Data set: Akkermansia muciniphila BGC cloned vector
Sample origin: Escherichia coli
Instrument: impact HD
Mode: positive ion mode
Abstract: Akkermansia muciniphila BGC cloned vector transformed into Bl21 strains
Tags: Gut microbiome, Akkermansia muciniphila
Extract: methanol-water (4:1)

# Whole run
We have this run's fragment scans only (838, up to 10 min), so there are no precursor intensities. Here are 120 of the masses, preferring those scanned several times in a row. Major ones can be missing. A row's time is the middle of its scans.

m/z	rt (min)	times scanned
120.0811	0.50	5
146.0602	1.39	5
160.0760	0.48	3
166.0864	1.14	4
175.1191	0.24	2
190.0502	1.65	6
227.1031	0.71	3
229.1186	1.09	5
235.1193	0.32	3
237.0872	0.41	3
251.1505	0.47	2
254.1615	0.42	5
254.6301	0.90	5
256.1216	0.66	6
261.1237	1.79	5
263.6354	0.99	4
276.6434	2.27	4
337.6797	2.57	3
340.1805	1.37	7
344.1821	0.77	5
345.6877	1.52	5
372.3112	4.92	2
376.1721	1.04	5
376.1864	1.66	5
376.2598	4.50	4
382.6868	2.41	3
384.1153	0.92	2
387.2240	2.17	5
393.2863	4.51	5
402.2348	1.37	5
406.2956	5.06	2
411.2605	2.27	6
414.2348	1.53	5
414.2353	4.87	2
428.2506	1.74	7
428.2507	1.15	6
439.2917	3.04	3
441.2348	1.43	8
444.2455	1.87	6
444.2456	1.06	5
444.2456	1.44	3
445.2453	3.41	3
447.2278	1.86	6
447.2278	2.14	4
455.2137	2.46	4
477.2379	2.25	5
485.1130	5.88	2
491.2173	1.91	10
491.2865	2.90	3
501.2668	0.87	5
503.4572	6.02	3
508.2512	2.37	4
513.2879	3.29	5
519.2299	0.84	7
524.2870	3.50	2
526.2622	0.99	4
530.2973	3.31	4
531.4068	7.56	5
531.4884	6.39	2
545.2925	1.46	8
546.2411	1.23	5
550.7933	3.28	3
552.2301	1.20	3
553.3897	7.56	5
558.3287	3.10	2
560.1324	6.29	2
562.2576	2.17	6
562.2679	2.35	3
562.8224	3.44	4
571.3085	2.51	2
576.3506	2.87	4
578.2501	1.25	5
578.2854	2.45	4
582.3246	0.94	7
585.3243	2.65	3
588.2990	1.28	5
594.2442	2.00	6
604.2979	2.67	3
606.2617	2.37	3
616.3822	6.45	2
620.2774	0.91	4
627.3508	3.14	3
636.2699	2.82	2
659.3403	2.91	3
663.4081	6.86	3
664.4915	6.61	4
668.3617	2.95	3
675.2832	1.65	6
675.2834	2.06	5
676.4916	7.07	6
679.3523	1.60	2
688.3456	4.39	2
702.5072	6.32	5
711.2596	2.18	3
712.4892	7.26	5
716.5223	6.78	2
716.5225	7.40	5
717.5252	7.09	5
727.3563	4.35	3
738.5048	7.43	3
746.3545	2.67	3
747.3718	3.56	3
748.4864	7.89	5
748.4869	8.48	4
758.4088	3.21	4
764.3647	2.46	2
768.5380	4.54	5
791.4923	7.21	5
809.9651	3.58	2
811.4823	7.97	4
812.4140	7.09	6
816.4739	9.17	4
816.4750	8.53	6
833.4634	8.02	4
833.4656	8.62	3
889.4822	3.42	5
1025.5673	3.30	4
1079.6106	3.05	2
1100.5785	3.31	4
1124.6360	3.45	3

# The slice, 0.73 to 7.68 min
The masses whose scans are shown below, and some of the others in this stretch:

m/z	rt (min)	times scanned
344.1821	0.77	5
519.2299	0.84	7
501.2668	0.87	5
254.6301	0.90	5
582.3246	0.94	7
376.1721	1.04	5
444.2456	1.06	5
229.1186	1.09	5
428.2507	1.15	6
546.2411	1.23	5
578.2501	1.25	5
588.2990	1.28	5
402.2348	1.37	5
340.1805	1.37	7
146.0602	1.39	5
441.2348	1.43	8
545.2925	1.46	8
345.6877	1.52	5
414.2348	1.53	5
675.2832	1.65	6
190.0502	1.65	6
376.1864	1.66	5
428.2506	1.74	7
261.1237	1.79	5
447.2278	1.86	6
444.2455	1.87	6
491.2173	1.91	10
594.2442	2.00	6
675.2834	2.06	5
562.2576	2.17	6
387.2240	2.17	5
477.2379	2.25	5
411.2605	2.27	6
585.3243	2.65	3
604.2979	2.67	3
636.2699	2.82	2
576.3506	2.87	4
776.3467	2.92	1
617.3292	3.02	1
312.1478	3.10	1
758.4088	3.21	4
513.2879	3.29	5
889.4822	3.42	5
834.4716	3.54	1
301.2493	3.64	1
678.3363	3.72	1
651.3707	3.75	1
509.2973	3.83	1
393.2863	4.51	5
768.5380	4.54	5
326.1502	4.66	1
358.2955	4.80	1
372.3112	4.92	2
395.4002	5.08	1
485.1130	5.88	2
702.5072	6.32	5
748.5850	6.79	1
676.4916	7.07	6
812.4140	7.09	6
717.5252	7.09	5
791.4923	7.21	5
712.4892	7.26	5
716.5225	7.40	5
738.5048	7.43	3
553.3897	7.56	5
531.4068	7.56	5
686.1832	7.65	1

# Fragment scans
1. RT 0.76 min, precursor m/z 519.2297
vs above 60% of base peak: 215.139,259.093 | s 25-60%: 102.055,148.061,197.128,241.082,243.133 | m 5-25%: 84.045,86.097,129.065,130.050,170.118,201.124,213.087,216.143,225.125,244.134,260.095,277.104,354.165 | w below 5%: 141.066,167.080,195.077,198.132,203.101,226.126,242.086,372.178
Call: Ion C21H35N4O11+, likely [M+H]+ of C21H34N4O11; structure open. Likely class: Polypeptides. A better scan would help confirm this.
Fragment ions: 84.045 C4H6NO+; 86.097 C5H12N+; 102.055 C4H8NO2+; 130.050 C5H8NO3+; 141.066 C6H9N2O2+; 148.061 C5H10NO4+; 170.118 C9H16NO2+; 197.128 C10H17N2O2+; 201.124 C9H17N2O3+; 213.087 C9H13N2O4+; 215.139 C10H19N2O3+; 225.125 C11H17N2O3+; 241.082 C10H13N2O5+; 243.133 C11H19N2O4+; 259.093 C10H15N2O6+; 277.104 C10H17N2O7+; 354.165 C16H24N3O6+; 372.178 C16H26N3O7+
Possible structures for C21H34N4O11 [M+H]+ (probability): CC(C)CC(NC(=O)C(N)CCC(=O)O)C(=O)NC(CCC(=O)O)C(=O)NC(CCC(=O)O)C(=O)O (in silico): 13%; none of these: 87%

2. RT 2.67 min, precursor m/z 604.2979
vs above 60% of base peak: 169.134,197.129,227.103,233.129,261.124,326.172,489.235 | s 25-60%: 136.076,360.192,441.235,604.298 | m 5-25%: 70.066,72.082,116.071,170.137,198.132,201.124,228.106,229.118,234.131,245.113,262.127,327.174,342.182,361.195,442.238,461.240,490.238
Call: Likely beta-casochemotide-1, CC(C)C(NC(=O)C1CCCN1C(=O)C(N)Cc1ccc(O)cc1)C(=O)NC(CCC(=O)O)C(=O)N1CCCC1C(=O)O or a close isomer (C29H41N5O9, [M+H]+). Likely class: Polypeptides.
Fragment ions: 70.066 C4H8N+; 72.082 C4H10N+; 116.071 C5H10NO2+; 136.076 C8H10NO+; 169.134 C9H17N2O+; 197.129 C10H17N2O2+; 201.124 C9H17N2O3+; 227.103 C10H15N2O4+; 229.118 C10H17N2O4+; 233.129 C13H17N2O2+; 245.113 C10H17N2O5+; 261.124 C14H17N2O3+; 326.172 C15H24N3O5+; 342.182 C19H24N3O3+; 360.192 C19H26N3O4+; 441.235 C20H33N4O7+; 461.240 C23H33N4O6+; 489.235 C24H33N4O7+; 604.298 C29H42N5O9+ (precursor)

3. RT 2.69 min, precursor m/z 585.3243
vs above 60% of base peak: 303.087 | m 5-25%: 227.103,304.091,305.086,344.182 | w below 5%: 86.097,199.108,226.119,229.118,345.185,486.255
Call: Tentatively CC(C)CC(NC(=O)C(CCC(N)=O)NC(=O)C1CCCN1C(=O)C(N)C(C)C)C(=O)NC(CCC(=O)O)C(=O)O or a related isomer (C26H44N6O9, [M+H]+). Likely class: Polypeptides. A better scan would help confirm this.
Fragment ions: 199.108 C9H15N2O3+; 227.103 C10H15N2O4+; 344.182 C15H26N3O6+
Possible structures for C26H44N6O9 [M+H]+ (probability): CC(C)CC(NC(=O)C(CCC(N)=O)NC(=O)C1CCCN1C(=O)C(N)C(C)C)C(=O)NC(CCC(=O)O)C(=O)O: 11%; none of these: 89%

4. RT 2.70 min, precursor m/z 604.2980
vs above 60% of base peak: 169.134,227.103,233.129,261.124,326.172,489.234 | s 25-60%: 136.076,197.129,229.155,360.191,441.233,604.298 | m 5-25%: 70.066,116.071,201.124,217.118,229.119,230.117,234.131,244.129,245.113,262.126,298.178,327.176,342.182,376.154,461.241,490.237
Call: Likely beta-casochemotide-1, CC(C)C(NC(=O)C1CCCN1C(=O)C(N)Cc1ccc(O)cc1)C(=O)NC(CCC(=O)O)C(=O)N1CCCC1C(=O)O or a close isomer (C29H41N5O9, [M+H]+). Likely class: Polypeptides.
Fragment ions: 70.066 C4H8N+; 116.071 C5H10NO2+; 136.076 C8H10NO+; 169.134 C9H17N2O+; 197.129 C10H17N2O2+; 201.124 C9H17N2O3+; 227.103 C10H15N2O4+; 229.119 C10H17N2O4+; 229.155 C11H21N2O3+; 233.129 C13H17N2O2+; 244.129 C10H18N3O4+; 261.124 C14H17N2O3+; 298.178 C14H24N3O4+; 326.172 C15H24N3O5+; 342.182 C19H24N3O3+; 360.191 C19H26N3O4+; 441.233 C20H33N4O7+; 461.241 C23H33N4O6+; 489.234 C24H33N4O7+; 604.298 C29H42N5O9+ (precursor)

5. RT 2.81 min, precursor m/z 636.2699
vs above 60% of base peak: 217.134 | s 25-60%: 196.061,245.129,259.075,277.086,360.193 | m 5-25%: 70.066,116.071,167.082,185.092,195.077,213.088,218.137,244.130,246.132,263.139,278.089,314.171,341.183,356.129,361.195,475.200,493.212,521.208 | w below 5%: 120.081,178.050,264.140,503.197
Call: Ion C29H42N5O9S+, likely [M+H]+ of C29H41N5O9S; structure open. Likely class: Polypeptides.
Fragment ions: 116.071 C5H10NO2+; 120.081 C8H10N+; 167.082 C8H11N2O2+; 178.050 C9H8NO3+; 185.092 C8H13N2O3+; 195.077 C9H11N2O3+; 196.061 C9H10NO4+; 213.088 C9H13N2O4+; 217.134 C13H17N2O+; 244.130 C10H18N3O4+; 245.129 C14H17N2O2+; 263.139 C14H19N2O3+; 314.171 C14H24N3O5+; 356.129 C15H22N3O5S+
Possible structures for C29H41N5O9S [M+H]+ (probability): CS(=O)CCC(NC(=O)C(N)CCC(=O)O)C(=O)N1CCCC1C(=O)NC(Cc1ccccc1)C(=O)N1CCCC1C(=O)O (in silico): 22%; none of these: 78%

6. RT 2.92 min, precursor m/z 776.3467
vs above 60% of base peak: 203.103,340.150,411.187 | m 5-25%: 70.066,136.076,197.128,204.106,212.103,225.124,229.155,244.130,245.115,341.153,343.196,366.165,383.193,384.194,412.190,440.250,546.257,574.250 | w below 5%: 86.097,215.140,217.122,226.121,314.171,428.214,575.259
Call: Ion C35H50N7O13+, likely [M+H]+ of C35H49N7O13; structure open. Likely class: Polypeptides.
Fragment ions: 70.066 C4H8N+; 136.076 C8H10NO+; 203.103 C8H15N2O4+; 212.103 C9H14N3O3+; 215.140 C10H19N2O3+; 217.122 C14H17O2+; 225.124 C11H17N2O3+; 229.155 C11H21N2O3+; 340.150 C15H22N3O6+
Possible structures for C35H49N7O13 [M+H]+ (probability): CC(C)CC(NC(=O)C1CCC(=O)N1)C(=O)NC(CC(=O)O)C(=O)NC(C)C(=O)NC(Cc1ccc(O)cc1)C(=O)N1CCCC1C(=O)NC(CO)C(=O)O (in silico): 10%; none of these: 90%

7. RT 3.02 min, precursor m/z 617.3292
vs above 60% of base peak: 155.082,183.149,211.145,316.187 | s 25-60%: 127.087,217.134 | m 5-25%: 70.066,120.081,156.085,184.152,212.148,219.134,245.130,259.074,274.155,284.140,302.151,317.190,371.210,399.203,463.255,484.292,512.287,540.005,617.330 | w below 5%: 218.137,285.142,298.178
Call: Ion C30H45N6O8+, likely [M+H]+ of C30H44N6O8; structure open. Likely class: Polypeptides.
Fragment ions: 120.081 C8H10N+; 127.087 C6H11N2O+; 155.082 C7H11N2O2+; 183.149 C10H19N2O+; 211.145 C11H19N2O2+; 217.134 C13H17N2O+; 219.134 C9H19N2O4+; 245.130 C14H17N2O2+; 274.155 C15H20N3O2+; 284.140 C16H18N3O2+; 302.151 C16H20N3O3+; 316.187 C14H26N3O5+; 371.210 C20H27N4O3+; 512.287 C27H38N5O5+; 617.330 C30H45N6O8+ (precursor)
Possible structures for C30H44N6O8 [M+H]+ (probability): CC(C)CC(NC(=O)C1CCCN1C(=O)C(Cc1ccccc1)NC(=O)C1CCCN1C(=O)CN)C(=O)NC(CO)C(=O)O (in silico): 8%; CCC(C)C(NC(=O)C1CCCN1C(=O)C(Cc1ccccc1)NC(=O)C1CCCN1C(=O)CN)C(=O)NC(CO)C(=O)O (in silico): 8%; none of these: 84%

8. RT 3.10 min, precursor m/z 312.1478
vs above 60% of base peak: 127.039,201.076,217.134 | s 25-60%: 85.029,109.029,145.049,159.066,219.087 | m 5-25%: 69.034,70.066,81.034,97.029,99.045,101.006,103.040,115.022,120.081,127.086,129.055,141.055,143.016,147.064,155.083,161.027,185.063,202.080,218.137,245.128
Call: The ion is C12H26NO6S+.
Fragment ions: 69.034 C4H5O+; 81.034 C5H5O+; 85.029 C4H5O2+; 97.029 C5H5O2+; 99.045 C5H7O2+; 101.006 C4H5OS+; 103.040 C4H7O3+; 109.029 C6H5O2+; 115.022 C5H7OS+; 127.039 C6H7O3+; 129.055 C6H9O3+; 141.055 C7H9O3+; 143.016 C6H7O2S+; 145.049 C6H9O4+; 159.066 C7H11O4+; 161.027 C6H9O3S+; 185.063 C9H13O2S+; 201.076 C9H13O5+; 219.087 C9H15O6+

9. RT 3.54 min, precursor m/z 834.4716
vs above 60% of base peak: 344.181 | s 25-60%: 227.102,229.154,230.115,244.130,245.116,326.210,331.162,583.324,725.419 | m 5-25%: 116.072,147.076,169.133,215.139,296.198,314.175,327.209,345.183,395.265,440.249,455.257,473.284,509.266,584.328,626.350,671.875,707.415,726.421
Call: By mass alone: 147.076 C5H11N2O3+, 116.072 C5H10NO2+.

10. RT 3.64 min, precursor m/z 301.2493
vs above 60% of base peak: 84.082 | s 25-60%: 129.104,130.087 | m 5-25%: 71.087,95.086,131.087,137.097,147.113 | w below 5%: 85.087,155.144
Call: Putatively Lys-C10:0 (C16H32N2O3, [M+H]+): CCCCCCCCCC(=O)NC(CCCCN)C(=O)O The isomer C10:0 N-Acyl Lysine (CCCCCCCCCC(=O)NCCCCC(N)C(=O)O) fits about as well.
Fragment ions: 84.082 C5H10N+; 95.086 C7H11+; 129.104 C6H13N2O+; 130.087 C6H12NO2+; 147.113 C6H15N2O2+; 155.144 C10H19O+

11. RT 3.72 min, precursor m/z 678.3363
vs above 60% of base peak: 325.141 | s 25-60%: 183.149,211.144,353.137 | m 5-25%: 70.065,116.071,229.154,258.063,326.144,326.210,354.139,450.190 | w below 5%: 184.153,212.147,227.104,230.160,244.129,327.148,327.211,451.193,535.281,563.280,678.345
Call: By mass alone: 116.071 C5H10NO2+, 70.065 C4H8N+.

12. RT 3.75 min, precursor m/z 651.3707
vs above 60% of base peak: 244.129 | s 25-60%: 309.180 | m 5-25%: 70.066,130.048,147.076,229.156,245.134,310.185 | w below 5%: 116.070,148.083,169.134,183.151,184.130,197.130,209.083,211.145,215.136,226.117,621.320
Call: The ion is C31H51N6O9+.
Fragment ions: 70.066 C4H8N+; 116.070 C5H10NO2+; 147.076 C5H11N2O3+; 169.134 C9H17N2O+; 229.156 C11H21N2O3+; 244.129 C10H18N3O4+

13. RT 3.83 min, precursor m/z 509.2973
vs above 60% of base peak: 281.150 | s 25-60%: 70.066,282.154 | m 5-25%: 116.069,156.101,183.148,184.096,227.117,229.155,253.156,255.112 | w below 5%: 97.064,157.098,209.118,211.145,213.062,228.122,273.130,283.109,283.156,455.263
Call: Ion C25H41N4O7+, likely [M+H]+ of C25H40N4O7; structure open.
Fragment ions: 97.064 C6H9O+; 211.145 C11H19N2O2+; 229.155 C11H21N2O3+; 253.156 C13H21N2O3+; 255.112 C15H15N2O2+; 281.150 C14H21N2O4+

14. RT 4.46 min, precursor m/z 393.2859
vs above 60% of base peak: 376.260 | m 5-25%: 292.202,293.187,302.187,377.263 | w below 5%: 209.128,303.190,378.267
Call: The ion is C21H37N4O3+. Likely class: Benzene and substituted derivatives.
Fragment ions: 209.128 C11H17N2O2+; 292.202 C16H26N3O2+; 293.187 C16H25N2O3+; 302.187 C19H26O3+•; 376.260 C21H34N3O3+ (loss of NH3)

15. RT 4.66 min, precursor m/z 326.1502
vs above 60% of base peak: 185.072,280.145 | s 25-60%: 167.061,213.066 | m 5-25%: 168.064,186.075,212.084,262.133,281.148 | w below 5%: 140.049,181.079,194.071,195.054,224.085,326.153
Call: Ion C18H20N3O3+, likely [M+H]+ of C18H19N3O3; structure open.
Fragment ions: 140.049 C10H6N+; 167.061 C11H7N2+; 185.072 C11H9N2O+; 213.066 C12H9N2O2+; 280.145 C17H18N3O+ (loss of CH2O2); 326.153 C18H20N3O3+ (precursor)
Possible structures for C18H19N3O3 [M+H]+ (probability): CCC(C)C(NC(=O)c1cc2c(cn1)[nH]c1ccccc12)C(=O)O: 12%; CCC(C)C(NC(=O)c1nccc2c1[nH]c1ccccc12)C(=O)O (in silico): 9%; CC(C)CC(NC(=O)c1cc2c(cn1)[nH]c1ccccc12)C(=O)O: 5%; none of these: 74%

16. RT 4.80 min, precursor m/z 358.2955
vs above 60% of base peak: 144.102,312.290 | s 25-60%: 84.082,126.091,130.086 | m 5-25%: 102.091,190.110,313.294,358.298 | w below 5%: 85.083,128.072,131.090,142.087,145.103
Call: The ion is C20H40NO4+. Likely class: Carboxylic acids and derivatives.
Fragment ions: 84.082 C5H10N+; 102.091 C5H12NO+; 126.091 C7H12NO+; 130.086 C6H12NO2+; 144.102 C7H14NO2+; 312.290 C19H38NO2+ (loss of CH2O2); 358.298 C20H40NO4+ (precursor)

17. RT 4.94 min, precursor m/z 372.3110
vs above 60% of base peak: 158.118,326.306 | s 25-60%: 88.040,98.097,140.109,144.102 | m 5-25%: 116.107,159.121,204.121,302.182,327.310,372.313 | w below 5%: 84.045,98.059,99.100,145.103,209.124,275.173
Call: The ion is C21H42NO4+. Likely class: Carboxylic acids and derivatives.
Fragment ions: 88.040 C3H6NO2+; 98.097 C6H12N+; 116.107 C6H14NO+; 144.102 C7H14NO2+; 158.118 C8H16NO2+; 326.306 C20H40NO2+ (loss of CH2O2); 372.313 C21H42NO4+ (precursor)

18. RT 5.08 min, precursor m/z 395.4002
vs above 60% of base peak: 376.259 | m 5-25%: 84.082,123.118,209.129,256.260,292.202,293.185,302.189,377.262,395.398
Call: By mass alone: 123.118 C9H15+, 84.082 C5H10N+.

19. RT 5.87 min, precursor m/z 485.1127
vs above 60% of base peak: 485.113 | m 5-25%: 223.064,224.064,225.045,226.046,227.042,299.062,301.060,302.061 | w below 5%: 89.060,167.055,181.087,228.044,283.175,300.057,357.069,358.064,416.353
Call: Reads as siloxane background ion.

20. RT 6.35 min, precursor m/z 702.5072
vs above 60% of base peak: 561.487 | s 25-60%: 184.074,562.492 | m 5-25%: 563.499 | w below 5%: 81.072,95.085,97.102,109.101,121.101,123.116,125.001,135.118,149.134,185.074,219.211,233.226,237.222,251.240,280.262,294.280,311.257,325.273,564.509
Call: The ion is C38H73NO8P+. Likely class: Glycerophospholipids.
Fragment ions: 121.101 C9H13+; 135.118 C10H15+; 184.074 C5H15NO4P+; 237.222 C16H29O+; 561.487 C36H65O4+

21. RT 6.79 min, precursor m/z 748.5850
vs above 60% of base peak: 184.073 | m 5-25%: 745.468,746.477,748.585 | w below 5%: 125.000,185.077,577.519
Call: Level 3: PC 33:0 | C41H82NO8P | [M+H]+.
Fragment ions: 184.073 C5H15NO4P+; 577.519 C37H69O4+; 748.585 C41H83NO8P+ (precursor)

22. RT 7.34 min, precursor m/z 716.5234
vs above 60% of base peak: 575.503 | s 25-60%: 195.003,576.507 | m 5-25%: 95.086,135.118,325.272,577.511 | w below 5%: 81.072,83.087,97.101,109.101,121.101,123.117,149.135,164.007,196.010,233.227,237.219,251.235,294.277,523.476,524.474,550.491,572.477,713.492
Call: PE 34:2, C39H74NO8P, [M+H]+; phosphatidylethanolamine by its class-specific fragments.
Fragment ions: 95.086 C7H11+; 135.118 C10H15+; 575.503 C37H67O4+

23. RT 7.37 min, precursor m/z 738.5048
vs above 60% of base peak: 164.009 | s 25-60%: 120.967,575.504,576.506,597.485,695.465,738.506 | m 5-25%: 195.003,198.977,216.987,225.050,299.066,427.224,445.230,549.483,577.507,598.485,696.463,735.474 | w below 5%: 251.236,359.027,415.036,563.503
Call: Comes out with scan 22, and the two masses fit one molecule, C39H74NO8P, as [M+H]+ there and [M+Na]+ here. That would make the ion C39H74NNaO8P+.
Fragment ions: 164.009 C2H8NNaO4P+; 195.003 C3H9NaO6P+; 198.977 C5H5NaO5P+; 216.987 C5H7NaO6P+; 225.050 C5H15NaO6P+; 251.236 C15H32NaO+; 299.066 C11H17NaO6P+; 597.485 C37H66NaO4+; 695.465 C37H69NaO8P+ (loss of C2H5N); 696.463 C36H68NNaO8P+ (loss of C3H6); 738.506 C39H74NNaO8P+ (precursor)

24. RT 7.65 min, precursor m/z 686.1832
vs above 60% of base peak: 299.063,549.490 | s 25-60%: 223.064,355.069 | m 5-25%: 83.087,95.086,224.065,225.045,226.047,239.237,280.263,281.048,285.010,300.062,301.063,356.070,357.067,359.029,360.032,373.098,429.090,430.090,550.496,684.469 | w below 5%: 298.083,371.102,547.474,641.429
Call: Reads as siloxane background ion.

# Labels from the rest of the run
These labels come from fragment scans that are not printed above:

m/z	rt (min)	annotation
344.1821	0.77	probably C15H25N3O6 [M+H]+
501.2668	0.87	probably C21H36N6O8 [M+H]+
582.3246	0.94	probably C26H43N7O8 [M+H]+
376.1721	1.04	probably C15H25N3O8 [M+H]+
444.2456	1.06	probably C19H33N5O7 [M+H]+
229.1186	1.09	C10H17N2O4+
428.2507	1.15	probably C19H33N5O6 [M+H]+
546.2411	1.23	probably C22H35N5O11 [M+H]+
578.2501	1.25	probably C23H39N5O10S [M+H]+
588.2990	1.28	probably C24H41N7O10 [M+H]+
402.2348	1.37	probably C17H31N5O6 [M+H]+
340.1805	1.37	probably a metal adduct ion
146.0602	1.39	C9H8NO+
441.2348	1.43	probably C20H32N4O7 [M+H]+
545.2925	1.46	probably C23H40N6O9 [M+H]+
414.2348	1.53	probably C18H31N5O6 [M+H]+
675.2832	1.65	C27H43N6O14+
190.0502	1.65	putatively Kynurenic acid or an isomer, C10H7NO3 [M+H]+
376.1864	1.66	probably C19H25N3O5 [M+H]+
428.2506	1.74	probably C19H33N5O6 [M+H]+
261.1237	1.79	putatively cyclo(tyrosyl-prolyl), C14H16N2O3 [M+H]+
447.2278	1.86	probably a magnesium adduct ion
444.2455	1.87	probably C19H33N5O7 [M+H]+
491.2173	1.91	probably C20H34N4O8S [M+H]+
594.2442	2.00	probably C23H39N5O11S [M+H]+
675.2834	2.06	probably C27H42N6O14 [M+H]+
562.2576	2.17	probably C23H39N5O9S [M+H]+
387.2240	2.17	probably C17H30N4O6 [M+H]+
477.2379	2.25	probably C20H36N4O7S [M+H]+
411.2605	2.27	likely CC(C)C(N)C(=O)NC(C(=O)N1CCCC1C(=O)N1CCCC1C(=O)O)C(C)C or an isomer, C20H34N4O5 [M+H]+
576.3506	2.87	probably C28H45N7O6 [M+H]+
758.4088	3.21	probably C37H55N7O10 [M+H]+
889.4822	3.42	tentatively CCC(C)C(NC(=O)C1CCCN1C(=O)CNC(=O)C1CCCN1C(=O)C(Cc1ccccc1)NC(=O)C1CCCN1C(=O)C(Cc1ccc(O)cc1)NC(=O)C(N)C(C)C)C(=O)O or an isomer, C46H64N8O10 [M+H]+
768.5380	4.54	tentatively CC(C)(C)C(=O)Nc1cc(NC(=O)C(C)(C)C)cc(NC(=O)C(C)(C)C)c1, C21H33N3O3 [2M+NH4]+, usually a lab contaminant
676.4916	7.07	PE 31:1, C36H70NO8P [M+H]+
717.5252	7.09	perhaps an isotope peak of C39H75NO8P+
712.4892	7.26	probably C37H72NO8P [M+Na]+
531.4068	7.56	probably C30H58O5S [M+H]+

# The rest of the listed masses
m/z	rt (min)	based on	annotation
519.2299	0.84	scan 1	probably C21H34N4O11 [M+H]+
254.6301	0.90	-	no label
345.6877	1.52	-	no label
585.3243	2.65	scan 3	tentatively CC(C)CC(NC(=O)C(CCC(N)=O)NC(=O)C1CCCN1C(=O)C(N)C(C)C)C(=O)NC(CCC(=O)O)C(=O)O or an isomer, C26H44N6O9 [M+H]+
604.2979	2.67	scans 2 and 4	likely beta-casochemotide-1 or an isomer, C29H41N5O9 [M+H]+
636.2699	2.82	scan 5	probably C29H41N5O9S [M+H]+
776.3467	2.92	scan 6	probably C35H49N7O13 [M+H]+
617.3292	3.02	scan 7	probably C30H44N6O8 [M+H]+
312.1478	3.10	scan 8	C12H26NO6S+
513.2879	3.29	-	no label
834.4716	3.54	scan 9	no label
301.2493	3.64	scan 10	putatively Lys-C10:0 or an isomer, C16H32N2O3 [M+H]+
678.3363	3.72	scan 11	no label
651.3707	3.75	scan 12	C31H51N6O9+
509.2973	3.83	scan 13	probably C25H40N4O7 [M+H]+
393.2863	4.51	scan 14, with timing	probably [M+NH4]+ of the molecule that gives 768.5380 (C21H33N3O3), usually a lab contaminant
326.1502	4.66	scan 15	probably C18H19N3O3 [M+H]+
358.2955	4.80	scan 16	C20H40NO4+
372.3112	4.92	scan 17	C21H42NO4+
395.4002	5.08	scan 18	no label
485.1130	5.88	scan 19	probably a siloxane background ion
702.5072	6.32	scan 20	C38H73NO8P+
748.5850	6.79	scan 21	PC 33:0, C41H82NO8P [M+H]+
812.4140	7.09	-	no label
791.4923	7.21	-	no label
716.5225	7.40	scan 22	PE 34:2, C39H74NO8P [M+H]+
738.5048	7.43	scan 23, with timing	probably [M+Na]+ of the molecule that gives 716.5225 (PE 34:2)
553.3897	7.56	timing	probably [M+Na]+ of the molecule that gives 531.4068 (C30H58O5S)
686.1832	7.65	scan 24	probably a siloxane background ion

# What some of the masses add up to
- At 4.54 min, 2 masses probably come from one molecule, tentatively CC(C)(C)C(=O)Nc1cc(NC(=O)C(C)(C)C)cc(NC(=O)C(C)(C)C)c1 (C21H33N3O3), usually a lab contaminant: 768.5380 [2M+NH4]+ and 393.2863 [M+NH4]+.
- At 7.40 min, 2 masses probably come from one molecule, PE 34:2 (C39H74NO8P): 716.5225 [M+H]+ and 738.5048 [M+Na]+.
- At 7.56 min, 2 masses probably come from one molecule, C30H58O5S: 531.4068 [M+H]+ and 553.3897 [M+Na]+.